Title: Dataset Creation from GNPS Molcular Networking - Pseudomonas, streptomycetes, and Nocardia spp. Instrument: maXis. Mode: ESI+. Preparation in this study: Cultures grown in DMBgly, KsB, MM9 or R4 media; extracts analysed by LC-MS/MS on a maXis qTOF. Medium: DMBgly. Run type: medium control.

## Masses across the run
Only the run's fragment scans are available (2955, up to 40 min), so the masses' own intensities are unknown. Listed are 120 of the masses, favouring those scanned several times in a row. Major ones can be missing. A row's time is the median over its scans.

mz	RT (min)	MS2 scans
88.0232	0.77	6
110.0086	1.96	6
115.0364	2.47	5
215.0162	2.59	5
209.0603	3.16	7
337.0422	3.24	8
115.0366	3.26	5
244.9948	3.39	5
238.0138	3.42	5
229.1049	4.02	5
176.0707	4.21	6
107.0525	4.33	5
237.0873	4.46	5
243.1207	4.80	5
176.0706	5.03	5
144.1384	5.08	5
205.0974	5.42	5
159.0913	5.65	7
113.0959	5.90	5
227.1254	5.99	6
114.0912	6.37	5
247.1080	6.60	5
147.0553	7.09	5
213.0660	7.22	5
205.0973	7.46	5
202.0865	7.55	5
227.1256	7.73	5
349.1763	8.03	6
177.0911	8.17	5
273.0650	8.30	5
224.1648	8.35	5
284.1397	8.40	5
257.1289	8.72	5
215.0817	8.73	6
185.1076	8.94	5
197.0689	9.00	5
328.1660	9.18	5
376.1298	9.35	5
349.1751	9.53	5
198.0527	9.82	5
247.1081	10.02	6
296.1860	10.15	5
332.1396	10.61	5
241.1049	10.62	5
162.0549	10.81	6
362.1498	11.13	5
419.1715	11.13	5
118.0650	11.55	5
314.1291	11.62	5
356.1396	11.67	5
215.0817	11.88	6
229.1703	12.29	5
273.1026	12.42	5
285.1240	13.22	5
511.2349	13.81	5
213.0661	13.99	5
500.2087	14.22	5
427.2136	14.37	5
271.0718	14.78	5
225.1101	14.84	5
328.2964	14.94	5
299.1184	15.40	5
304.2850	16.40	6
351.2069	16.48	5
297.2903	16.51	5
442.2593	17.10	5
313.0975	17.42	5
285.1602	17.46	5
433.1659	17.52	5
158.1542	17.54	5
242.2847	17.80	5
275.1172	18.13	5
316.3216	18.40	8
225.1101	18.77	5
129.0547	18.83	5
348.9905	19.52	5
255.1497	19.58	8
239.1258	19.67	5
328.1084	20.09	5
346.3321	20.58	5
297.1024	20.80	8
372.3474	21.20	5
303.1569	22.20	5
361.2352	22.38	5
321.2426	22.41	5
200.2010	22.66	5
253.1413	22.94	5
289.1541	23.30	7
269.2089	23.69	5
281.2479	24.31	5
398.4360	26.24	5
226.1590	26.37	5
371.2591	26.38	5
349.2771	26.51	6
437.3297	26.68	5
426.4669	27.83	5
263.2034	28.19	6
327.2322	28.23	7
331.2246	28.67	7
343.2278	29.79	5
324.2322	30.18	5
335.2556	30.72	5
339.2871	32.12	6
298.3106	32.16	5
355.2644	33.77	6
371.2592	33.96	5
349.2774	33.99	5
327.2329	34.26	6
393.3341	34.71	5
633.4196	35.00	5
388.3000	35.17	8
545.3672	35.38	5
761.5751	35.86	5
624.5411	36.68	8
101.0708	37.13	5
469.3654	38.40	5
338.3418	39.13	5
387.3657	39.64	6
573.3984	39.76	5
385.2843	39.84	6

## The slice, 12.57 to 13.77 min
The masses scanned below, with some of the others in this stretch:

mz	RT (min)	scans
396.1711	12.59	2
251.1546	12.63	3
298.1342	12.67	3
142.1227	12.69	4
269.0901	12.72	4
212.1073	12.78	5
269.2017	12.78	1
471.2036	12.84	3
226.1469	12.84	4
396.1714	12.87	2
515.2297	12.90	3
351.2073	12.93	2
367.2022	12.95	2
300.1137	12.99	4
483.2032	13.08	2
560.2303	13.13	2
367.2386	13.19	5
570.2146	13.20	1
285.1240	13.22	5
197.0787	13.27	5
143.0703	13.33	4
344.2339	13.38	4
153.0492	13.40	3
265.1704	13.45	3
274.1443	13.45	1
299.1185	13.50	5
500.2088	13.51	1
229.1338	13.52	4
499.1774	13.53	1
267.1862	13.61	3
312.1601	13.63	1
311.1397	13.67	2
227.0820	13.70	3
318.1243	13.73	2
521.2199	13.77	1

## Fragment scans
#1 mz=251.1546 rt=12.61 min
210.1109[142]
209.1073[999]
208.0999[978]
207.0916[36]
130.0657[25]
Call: Ion C17H19N2+, likely [M+H]+ of C17H18N2; structure open. Likely class: Indoles and derivatives.
Fragment ions:
m/z 208.0999 C14H12N2+•
m/z 209.1073 C14H13N2+

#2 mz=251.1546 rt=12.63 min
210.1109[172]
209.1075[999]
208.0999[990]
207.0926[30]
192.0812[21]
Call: Ion C17H19N2+, likely [M+H]+ of C17H18N2; structure open. Likely class: Indoles and derivatives.
Fragment ions:
m/z 208.0999 C14H12N2+•
m/z 209.1075 C14H13N2+

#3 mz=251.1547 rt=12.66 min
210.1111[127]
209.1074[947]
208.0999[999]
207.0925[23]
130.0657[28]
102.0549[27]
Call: Ion C17H19N2+, likely [M+H]+ of C17H18N2; structure open. Likely class: Indoles and derivatives.
Fragment ions:
m/z 208.0999 C14H12N2+•
m/z 209.1074 C14H13N2+

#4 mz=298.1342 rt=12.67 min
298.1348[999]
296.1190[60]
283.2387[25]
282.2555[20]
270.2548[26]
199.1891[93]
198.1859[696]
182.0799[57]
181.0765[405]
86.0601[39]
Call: The ion is C20H16N3+. This scan alone may not settle the call.

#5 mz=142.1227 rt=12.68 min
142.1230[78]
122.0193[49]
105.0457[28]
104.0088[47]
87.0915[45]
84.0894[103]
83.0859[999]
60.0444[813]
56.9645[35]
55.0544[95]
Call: Ion C8H16NO+, likely [M+H]+ of C8H15NO; structure open.
Possible structures for C8H15NO [M+H]+ (probability):
N-Cyclohexylacetamide, CC(=O)NC1CCCCC1: 0.47
not listed: 0.53
Fragment ions:
m/z 55.0544 C4H7+
m/z 60.0444 C2H6NO+
m/z 83.0859 C6H11+
m/z 142.1230 C8H16NO+ precursor

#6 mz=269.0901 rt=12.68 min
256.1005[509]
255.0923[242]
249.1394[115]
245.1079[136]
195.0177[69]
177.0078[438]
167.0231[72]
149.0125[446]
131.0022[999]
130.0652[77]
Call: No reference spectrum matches. Formula: undetermined. Fragments with one fitting formula: 130.0652 C9H8N+.

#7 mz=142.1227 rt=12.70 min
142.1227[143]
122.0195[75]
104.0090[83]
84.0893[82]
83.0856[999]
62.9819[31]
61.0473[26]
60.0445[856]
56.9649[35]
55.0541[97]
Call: Ion C8H16NO+, likely [M+H]+ of C8H15NO; structure open.
Possible structures for C8H15NO [M+H]+ (probability):
N-Cyclohexylacetamide, CC(=O)NC1CCCCC1: 0.47
not listed: 0.53
Fragment ions:
m/z 55.0541 C4H7+
m/z 60.0445 C2H6NO+
m/z 83.0856 C6H11+
m/z 142.1227 C8H16NO+ precursor

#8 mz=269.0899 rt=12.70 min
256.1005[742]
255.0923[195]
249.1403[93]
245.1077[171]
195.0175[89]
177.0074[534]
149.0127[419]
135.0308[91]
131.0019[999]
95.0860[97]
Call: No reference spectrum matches. Formula: undetermined. Fragments with one fitting formula: 95.0860 C7H11+.

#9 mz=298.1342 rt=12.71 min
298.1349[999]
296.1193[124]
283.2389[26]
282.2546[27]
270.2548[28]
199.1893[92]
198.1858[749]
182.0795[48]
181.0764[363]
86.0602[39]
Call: The ion is C20H16N3+. This scan alone may not settle the call.

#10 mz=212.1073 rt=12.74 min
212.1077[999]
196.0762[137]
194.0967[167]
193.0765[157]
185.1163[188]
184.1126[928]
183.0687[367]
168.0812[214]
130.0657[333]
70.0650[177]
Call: The ion is C14H14NO+.
Possible structures for C14H13NO [M+H]+ (probability):
2-ethylidene-4,9-dihydro-3H-carbazol-1-one, CC=C1CCc2c([nH]c3ccccc23)C1=O: 0.13
1-ethyl-9H-carbazol-2-ol, CCc1c(O)ccc2c1[nH]c1ccccc12: 0.04
not listed: 0.83
Fragment ions:
m/z 70.0650 C4H8N+
m/z 130.0657 C9H8N+
m/z 168.0812 C12H10N+
m/z 183.0687 C12H9NO+•
m/z 184.1126 C13H14N+
m/z 194.0967 C14H12N+
m/z 196.0762 C13H10NO+
m/z 212.1077 C14H14NO+ precursor

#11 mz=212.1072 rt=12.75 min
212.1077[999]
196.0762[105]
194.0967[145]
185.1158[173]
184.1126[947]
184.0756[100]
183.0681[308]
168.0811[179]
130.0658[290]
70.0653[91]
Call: The ion is C14H14NO+.
Possible structures for C14H13NO [M+H]+ (probability):
2-ethylidene-4,9-dihydro-3H-carbazol-1-one, CC=C1CCc2c([nH]c3ccccc23)C1=O: 0.13
1-ethyl-9H-carbazol-2-ol, CCc1c(O)ccc2c1[nH]c1ccccc12: 0.04
not listed: 0.83
Fragment ions:
m/z 70.0653 C4H8N+
m/z 130.0658 C9H8N+
m/z 168.0811 C12H10N+
m/z 183.0681 C12H9NO+•
m/z 184.0756 C12H10NO+
m/z 184.1126 C13H14N+
m/z 194.0967 C14H12N+
m/z 196.0762 C13H10NO+
m/z 212.1077 C14H14NO+ precursor

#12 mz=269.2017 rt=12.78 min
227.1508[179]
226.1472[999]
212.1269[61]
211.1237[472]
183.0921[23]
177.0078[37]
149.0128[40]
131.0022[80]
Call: Ion C18H25N2+, likely [M+H]+ of C18H24N2; structure open.
Possible structures for C18H24N2 [M+H]+ (probability):
4-N-phenyl-1-N,4-N-di(propan-2-yl)benzene-1,4-diamine, CC(C)Nc1ccc(N(c2ccccc2)C(C)C)cc1: 0.16
N-propan-2-yl-4-[4-(propan-2-ylamino)phenyl]aniline, CC(C)Nc1ccc(-c2ccc(NC(C)C)cc2)cc1: 0.03
not listed: 0.81
Fragment ions:
m/z 211.1237 C14H15N2+
m/z 226.1472 C15H18N2+•

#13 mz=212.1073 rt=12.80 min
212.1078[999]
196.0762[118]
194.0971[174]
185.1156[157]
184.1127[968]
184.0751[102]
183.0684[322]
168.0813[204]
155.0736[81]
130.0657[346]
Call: The ion is C14H14NO+.
Possible structures for C14H13NO [M+H]+ (probability):
2-ethylidene-4,9-dihydro-3H-carbazol-1-one, CC=C1CCc2c([nH]c3ccccc23)C1=O: 0.13
1-ethyl-9H-carbazol-2-ol, CCc1c(O)ccc2c1[nH]c1ccccc12: 0.04
not listed: 0.83
Fragment ions:
m/z 130.0657 C9H8N+
m/z 168.0813 C12H10N+
m/z 183.0684 C12H9NO+•
m/z 184.0751 C12H10NO+
m/z 184.1127 C13H14N+
m/z 194.0971 C14H12N+
m/z 196.0762 C13H10NO+
m/z 212.1078 C14H14NO+ precursor

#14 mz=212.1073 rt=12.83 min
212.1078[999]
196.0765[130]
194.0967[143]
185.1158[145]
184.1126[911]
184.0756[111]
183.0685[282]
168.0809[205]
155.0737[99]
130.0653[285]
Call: The ion is C14H14NO+.
Possible structures for C14H13NO [M+H]+ (probability):
2-ethylidene-4,9-dihydro-3H-carbazol-1-one, CC=C1CCc2c([nH]c3ccccc23)C1=O: 0.13
1-ethyl-9H-carbazol-2-ol, CCc1c(O)ccc2c1[nH]c1ccccc12: 0.04
not listed: 0.83
Fragment ions:
m/z 130.0653 C9H8N+
m/z 155.0737 C11H9N+•
m/z 168.0809 C12H10N+
m/z 183.0685 C12H9NO+•
m/z 184.0756 C12H10NO+
m/z 184.1126 C13H14N+
m/z 194.0967 C14H12N+
m/z 196.0765 C13H10NO+
m/z 212.1078 C14H14NO+ precursor

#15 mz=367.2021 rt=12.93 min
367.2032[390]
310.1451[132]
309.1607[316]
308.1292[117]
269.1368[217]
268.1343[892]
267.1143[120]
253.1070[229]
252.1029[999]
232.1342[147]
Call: Ion C22H27N2O3+, likely [M+H]+ of C22H26N2O3; structure open.
Fragment ions:
m/z 232.1342 C14H18NO2+
m/z 252.1029 C16H14NO2+
m/z 267.1143 C16H15N2O2+
m/z 268.1343 C17H18NO2+
m/z 308.1292 C19H18NO3+
m/z 309.1607 C19H21N2O2+
m/z 310.1451 C19H20NO3+
m/z 367.2032 C22H27N2O3+ precursor

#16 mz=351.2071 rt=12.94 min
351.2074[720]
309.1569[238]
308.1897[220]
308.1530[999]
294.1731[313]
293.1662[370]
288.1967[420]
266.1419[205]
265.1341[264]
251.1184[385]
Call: Ion formula probably C22H27N2O2+.
Fragment ions:
m/z 251.1184 C16H15N2O+
m/z 265.1341 C17H17N2O+
m/z 266.1419 C17H18N2O+•
m/z 293.1662 C19H21N2O+
m/z 294.1731 C19H22N2O+•
m/z 308.1530 C19H20N2O2+•
m/z 308.1897 C20H24N2O+•
m/z 351.2074 C22H27N2O2+ precursor

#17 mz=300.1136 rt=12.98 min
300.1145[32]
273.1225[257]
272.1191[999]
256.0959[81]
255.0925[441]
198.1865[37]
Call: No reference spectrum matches. Ranked ion formulas (unconfirmed): C19H14N3O+, score 0.87. Top candidate: [M+H]+ of C19H13N3O. If C19H14N3O+: peaks explained: 272.1191 C18H14N3+, 255.0925 C18H11N2+. Neutral losses: CO to 272.1191, CH3NO to 255.0925.

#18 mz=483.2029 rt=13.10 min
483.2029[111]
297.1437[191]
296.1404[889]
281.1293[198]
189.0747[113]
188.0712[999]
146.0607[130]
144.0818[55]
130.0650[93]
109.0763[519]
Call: Ion formula probably C28H27N4O4+.
Possible structures for C28H26N4O4 [M+H]+ (probability):
O=C(O)C(Cc1c[nH]c2ccccc12)Nc1ccc(NC(Cc2c[nH]c3ccccc23)C(=O)O)cc1: 0.10
not listed: 0.90
Fragment ions:
m/z 109.0763 C6H9N2+
m/z 130.0650 C9H8N+
m/z 144.0818 C10H10N+
m/z 146.0607 C9H8NO+
m/z 188.0712 C11H10NO2+
m/z 281.1293 C17H17N2O2+
m/z 296.1404 C17H18N3O2+
m/z 483.2029 C28H27N4O4+ precursor

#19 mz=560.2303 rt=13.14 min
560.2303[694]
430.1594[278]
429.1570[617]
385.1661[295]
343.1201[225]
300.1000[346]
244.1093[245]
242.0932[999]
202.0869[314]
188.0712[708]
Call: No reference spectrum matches. Formula: undetermined.

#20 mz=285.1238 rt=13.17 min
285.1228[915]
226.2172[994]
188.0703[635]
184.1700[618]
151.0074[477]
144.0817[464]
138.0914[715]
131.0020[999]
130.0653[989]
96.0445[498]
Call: Ion formula probably C16H17N2O3+.
Possible structures for C16H16N2O3 [M+H]+ (probability):
3-(1H-indol-3-yl)-2-(pent-4-ynoylamino)propanoic acid, C#CCCC(=O)NC(Cc1c[nH]c2ccccc12)C(=O)O: 0.05
CC12CCC(=O)N1C(C(=O)O)Cc1c2[nH]c2ccccc12: 0.04
O=C(O)C(Cc1c[nH]c2ccccc12)NCc1ccco1: 0.03
not listed: 0.88
Fragment ions:
m/z 96.0445 C5H6NO+
m/z 130.0653 C9H8N+
m/z 138.0914 C8H12NO+
m/z 144.0817 C10H10N+
m/z 188.0703 C11H10NO2+
m/z 285.1228 C16H17N2O3+ precursor

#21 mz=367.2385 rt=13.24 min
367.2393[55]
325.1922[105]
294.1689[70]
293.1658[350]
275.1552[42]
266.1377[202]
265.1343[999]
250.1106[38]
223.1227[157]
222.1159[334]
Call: Ion formula probably C23H31N2O2+.
Fragment ions:
m/z 222.1159 C15H14N2+•
m/z 223.1227 C15H15N2+
m/z 265.1343 C17H17N2O+
m/z 293.1658 C19H21N2O+
m/z 325.1922 C20H25N2O2+
m/z 367.2393 C23H31N2O2+ precursor

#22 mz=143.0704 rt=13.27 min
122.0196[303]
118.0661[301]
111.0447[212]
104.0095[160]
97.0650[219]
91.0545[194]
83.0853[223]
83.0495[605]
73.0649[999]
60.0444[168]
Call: The ion is C7H11O3+.
Possible structures for C7H10O3 [M+H]+ (probability):
4-methoxy-5,5-dimethylfuran-2-one, COC1=CC(=O)OC1(C)C: 0.23
5-methoxy-3,5-dimethylfuran-2-one, COC1(C)C=C(C)C(=O)O1: 0.03
5-methoxy-4,5-dimethylfuran-2-one, COC1(C)OC(=O)C=C1C: 0.03
not listed: 0.71
Fragment ions:
m/z 73.0649 C4H9O+
m/z 83.0495 C5H7O+
m/z 97.0650 C6H9O+
m/z 111.0447 C6H7O2+

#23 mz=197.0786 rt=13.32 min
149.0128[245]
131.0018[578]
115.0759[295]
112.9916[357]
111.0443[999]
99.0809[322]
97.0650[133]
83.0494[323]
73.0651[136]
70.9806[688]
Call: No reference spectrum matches. Formula: undetermined. Fragments with one fitting formula: 115.0759 C6H11O2+, 99.0809 C6H11O+, 97.0650 C6H9O+, 83.0494 C5H7O+, 73.0651 C4H9O+.

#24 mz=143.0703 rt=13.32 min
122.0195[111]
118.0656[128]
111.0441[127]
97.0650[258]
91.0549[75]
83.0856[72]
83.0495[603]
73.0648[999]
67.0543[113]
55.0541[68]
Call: The ion is C7H11O3+.
Possible structures for C7H10O3 [M+H]+ (probability):
4-methoxy-5,5-dimethylfuran-2-one, COC1=CC(=O)OC1(C)C: 0.23
5-methoxy-3,5-dimethylfuran-2-one, COC1(C)C=C(C)C(=O)O1: 0.03
5-methoxy-4,5-dimethylfuran-2-one, COC1(C)OC(=O)C=C1C: 0.03
not listed: 0.71
Fragment ions:
m/z 55.0541 C4H7+
m/z 67.0543 C5H7+
m/z 73.0648 C4H9O+
m/z 83.0495 C5H7O+
m/z 97.0650 C6H9O+
m/z 111.0441 C6H7O2+

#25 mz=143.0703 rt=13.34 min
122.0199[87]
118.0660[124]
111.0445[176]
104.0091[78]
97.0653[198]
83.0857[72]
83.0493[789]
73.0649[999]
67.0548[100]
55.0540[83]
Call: The ion is C7H11O3+.
Possible structures for C7H10O3 [M+H]+ (probability):
4-methoxy-5,5-dimethylfuran-2-one, COC1=CC(=O)OC1(C)C: 0.23
5-methoxy-3,5-dimethylfuran-2-one, COC1(C)C=C(C)C(=O)O1: 0.03
5-methoxy-4,5-dimethylfuran-2-one, COC1(C)OC(=O)C=C1C: 0.03
not listed: 0.71
Fragment ions:
m/z 55.0540 C4H7+
m/z 67.0548 C5H7+
m/z 73.0649 C4H9O+
m/z 83.0493 C5H7O+
m/z 97.0653 C6H9O+
m/z 111.0445 C6H7O2+

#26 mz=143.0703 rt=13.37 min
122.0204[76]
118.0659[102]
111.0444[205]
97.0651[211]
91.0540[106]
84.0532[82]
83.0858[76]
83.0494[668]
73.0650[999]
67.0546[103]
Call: The ion is C7H11O3+.
Possible structures for C7H10O3 [M+H]+ (probability):
4-methoxy-5,5-dimethylfuran-2-one, COC1=CC(=O)OC1(C)C: 0.23
5-methoxy-3,5-dimethylfuran-2-one, COC1(C)C=C(C)C(=O)O1: 0.03
5-methoxy-4,5-dimethylfuran-2-one, COC1(C)OC(=O)C=C1C: 0.03
not listed: 0.71
Fragment ions:
m/z 67.0546 C5H7+
m/z 73.0650 C4H9O+
m/z 83.0494 C5H7O+
m/z 97.0651 C6H9O+
m/z 111.0444 C6H7O2+

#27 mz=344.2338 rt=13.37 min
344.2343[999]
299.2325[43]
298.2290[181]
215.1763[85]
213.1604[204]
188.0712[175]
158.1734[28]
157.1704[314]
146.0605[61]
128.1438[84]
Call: Ion C20H30N3O2+, likely [M+H]+ of C20H29N3O2; structure open.
Fragment ions:
m/z 128.1438 C8H18N+
m/z 146.0605 C9H8NO+
m/z 157.1704 C9H21N2+
m/z 188.0712 C11H10NO2+
m/z 213.1604 C11H21N2O2+
m/z 215.1763 C11H23N2O2+
m/z 298.2290 C19H28N3+
m/z 344.2343 C20H30N3O2+ precursor

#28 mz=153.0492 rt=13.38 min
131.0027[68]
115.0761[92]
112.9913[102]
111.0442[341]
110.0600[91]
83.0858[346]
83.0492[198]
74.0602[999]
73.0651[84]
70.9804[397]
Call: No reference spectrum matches. Formula: undetermined. Fragments with one fitting formula: 74.0602 C3H8NO+.

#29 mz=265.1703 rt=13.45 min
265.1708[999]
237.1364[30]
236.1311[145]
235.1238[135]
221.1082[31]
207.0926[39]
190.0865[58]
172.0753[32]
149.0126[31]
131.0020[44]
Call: Ion formula probably C18H21N2+.
Fragment ions:
m/z 207.0926 C14H11N2+
m/z 221.1082 C15H13N2+
m/z 235.1238 C16H15N2+
m/z 236.1311 C16H16N2+•
m/z 265.1708 C18H21N2+ precursor

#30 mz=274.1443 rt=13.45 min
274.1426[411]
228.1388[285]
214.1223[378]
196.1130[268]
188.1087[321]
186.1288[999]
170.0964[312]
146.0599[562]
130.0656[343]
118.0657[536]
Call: Ion C16H20NO3+, likely [M+H]+ of C16H19NO3; structure open.
Fragment ions:
m/z 118.0657 C8H8N+
m/z 130.0656 C9H8N+
m/z 146.0599 C9H8NO+
m/z 170.0964 C12H12N+
m/z 186.1288 C13H16N+
m/z 196.1130 C14H14N+
m/z 214.1223 C14H16NO+
m/z 228.1388 C15H18NO+
m/z 274.1426 C16H20NO3+ precursor

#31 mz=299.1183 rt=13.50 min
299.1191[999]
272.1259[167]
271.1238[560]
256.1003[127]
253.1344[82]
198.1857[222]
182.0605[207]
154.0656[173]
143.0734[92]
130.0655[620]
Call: Ion C20H15N2O+, likely [M+H]+ of C20H14N2O; structure open. Likely class: Indoles and derivatives.
Possible structures for C20H14N2O [M+H]+ (probability):
O=C1Cc2c([nH]c3ccccc23)C=Cc2c1[nH]c1ccccc21 (in silico): 0.09
O=C1C(=Cc2c[nH]c3ccccc23)Cc2c1[nH]c1ccccc21 (in silico): 0.03
not listed: 0.88
Fragment ions:
m/z 130.0655 C9H8N+
m/z 143.0734 C10H9N+•
m/z 154.0656 C11H8N+
m/z 182.0605 C12H8NO+
m/z 256.1003 C18H12N2+•
m/z 271.1238 C19H15N2+
m/z 299.1191 C20H15N2O+ precursor

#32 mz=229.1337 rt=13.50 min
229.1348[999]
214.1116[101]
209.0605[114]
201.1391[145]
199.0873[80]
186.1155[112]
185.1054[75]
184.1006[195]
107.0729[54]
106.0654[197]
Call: The ion is C14H17N2O+.
Fragment ions:
m/z 106.0654 C7H8N+
m/z 107.0729 C7H9N+•
m/z 184.1006 C12H12N2+•
m/z 186.1155 C12H14N2+•
m/z 199.0873 C12H11N2O+
m/z 201.1391 C13H17N2+
m/z 229.1348 C14H17N2O+ precursor

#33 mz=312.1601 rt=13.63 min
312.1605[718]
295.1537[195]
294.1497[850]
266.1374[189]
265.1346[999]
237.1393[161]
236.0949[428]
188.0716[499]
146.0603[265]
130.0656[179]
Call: Ion formula probably C19H22NO3+.

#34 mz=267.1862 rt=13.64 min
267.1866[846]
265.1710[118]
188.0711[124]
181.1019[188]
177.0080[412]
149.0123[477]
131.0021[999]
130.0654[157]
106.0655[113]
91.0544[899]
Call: Ion C18H23N2+, likely [M+H]+ of C18H22N2; structure open.

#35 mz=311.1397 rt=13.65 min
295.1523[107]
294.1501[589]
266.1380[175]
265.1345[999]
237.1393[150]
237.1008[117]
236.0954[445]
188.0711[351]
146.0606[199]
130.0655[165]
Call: Ion formula probably C18H19N2O3+.
Fragment ions:
m/z 130.0655 C9H8N+
m/z 146.0606 C9H8NO+
m/z 188.0711 C11H10NO2+
m/z 236.0954 C15H12N2O+•
m/z 237.1393 C16H17N2+
m/z 265.1345 C17H17N2O+

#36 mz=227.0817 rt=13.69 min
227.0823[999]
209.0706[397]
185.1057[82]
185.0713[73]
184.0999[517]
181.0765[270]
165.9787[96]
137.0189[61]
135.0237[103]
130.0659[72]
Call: Ion C13H11N2O2+, likely [M+H]+ of C13H10N2O2; structure open.
Possible structures for C13H10N2O2 [M+H]+ (probability):
Sphecoline G, CC(=O)c1nc(O)cc2c1[nH]c1ccccc12: 0.12
not listed: 0.88
Fragment ions:
m/z 130.0659 C9H8N+
m/z 181.0765 C12H9N2+
m/z 185.0713 C11H9N2O+
m/z 209.0706 C13H9N2O+
m/z 227.0823 C13H11N2O2+ precursor

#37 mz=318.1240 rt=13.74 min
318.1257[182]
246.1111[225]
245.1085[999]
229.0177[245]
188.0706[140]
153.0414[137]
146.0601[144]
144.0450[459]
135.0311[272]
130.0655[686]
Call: The ion is C19H16N3O2+.
Fragment ions:
m/z 130.0655 C9H8N+
m/z 135.0311 C7H5NO2+•
m/z 144.0450 C9H6NO+
m/z 146.0601 C9H8NO+
m/z 188.0706 C11H10NO2+
m/z 245.1085 C17H13N2+
m/z 318.1257 C19H16N3O2+ precursor

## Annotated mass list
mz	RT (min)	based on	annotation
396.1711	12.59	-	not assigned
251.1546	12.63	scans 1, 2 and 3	probably C17H18N2 [M+H]+
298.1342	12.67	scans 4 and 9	probably C20H16N3+
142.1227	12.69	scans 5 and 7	probably C8H15NO [M+H]+
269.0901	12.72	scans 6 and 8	not assigned
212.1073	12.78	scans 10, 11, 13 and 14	C14H14NO+
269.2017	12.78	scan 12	probably C18H24N2 [M+H]+
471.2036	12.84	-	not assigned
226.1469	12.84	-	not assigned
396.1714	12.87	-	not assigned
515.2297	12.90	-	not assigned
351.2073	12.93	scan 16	tentatively C22H27N2O2+
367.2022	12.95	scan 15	probably C22H26N2O3 [M+H]+
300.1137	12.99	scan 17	not assigned
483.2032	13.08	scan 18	tentatively C28H27N4O4+
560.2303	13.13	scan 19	not assigned
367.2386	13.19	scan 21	tentatively C23H31N2O2+
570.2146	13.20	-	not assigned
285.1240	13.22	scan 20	tentatively C16H17N2O3+
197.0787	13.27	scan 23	not assigned
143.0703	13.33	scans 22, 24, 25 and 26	C7H11O3+
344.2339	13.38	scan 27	probably C20H29N3O2 [M+H]+
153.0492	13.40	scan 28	not assigned
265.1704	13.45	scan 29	tentatively C18H21N2+
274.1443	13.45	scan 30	probably C16H19NO3 [M+H]+
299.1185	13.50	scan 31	probably C20H14N2O [M+H]+
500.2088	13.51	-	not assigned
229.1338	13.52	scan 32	C14H17N2O+
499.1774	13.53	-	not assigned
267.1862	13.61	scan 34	probably C18H22N2 [M+H]+
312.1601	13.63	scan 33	tentatively C19H22NO3+
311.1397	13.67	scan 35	tentatively C18H19N2O3+
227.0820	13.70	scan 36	probably C13H10N2O2 [M+H]+
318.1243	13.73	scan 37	C19H16N3O2+
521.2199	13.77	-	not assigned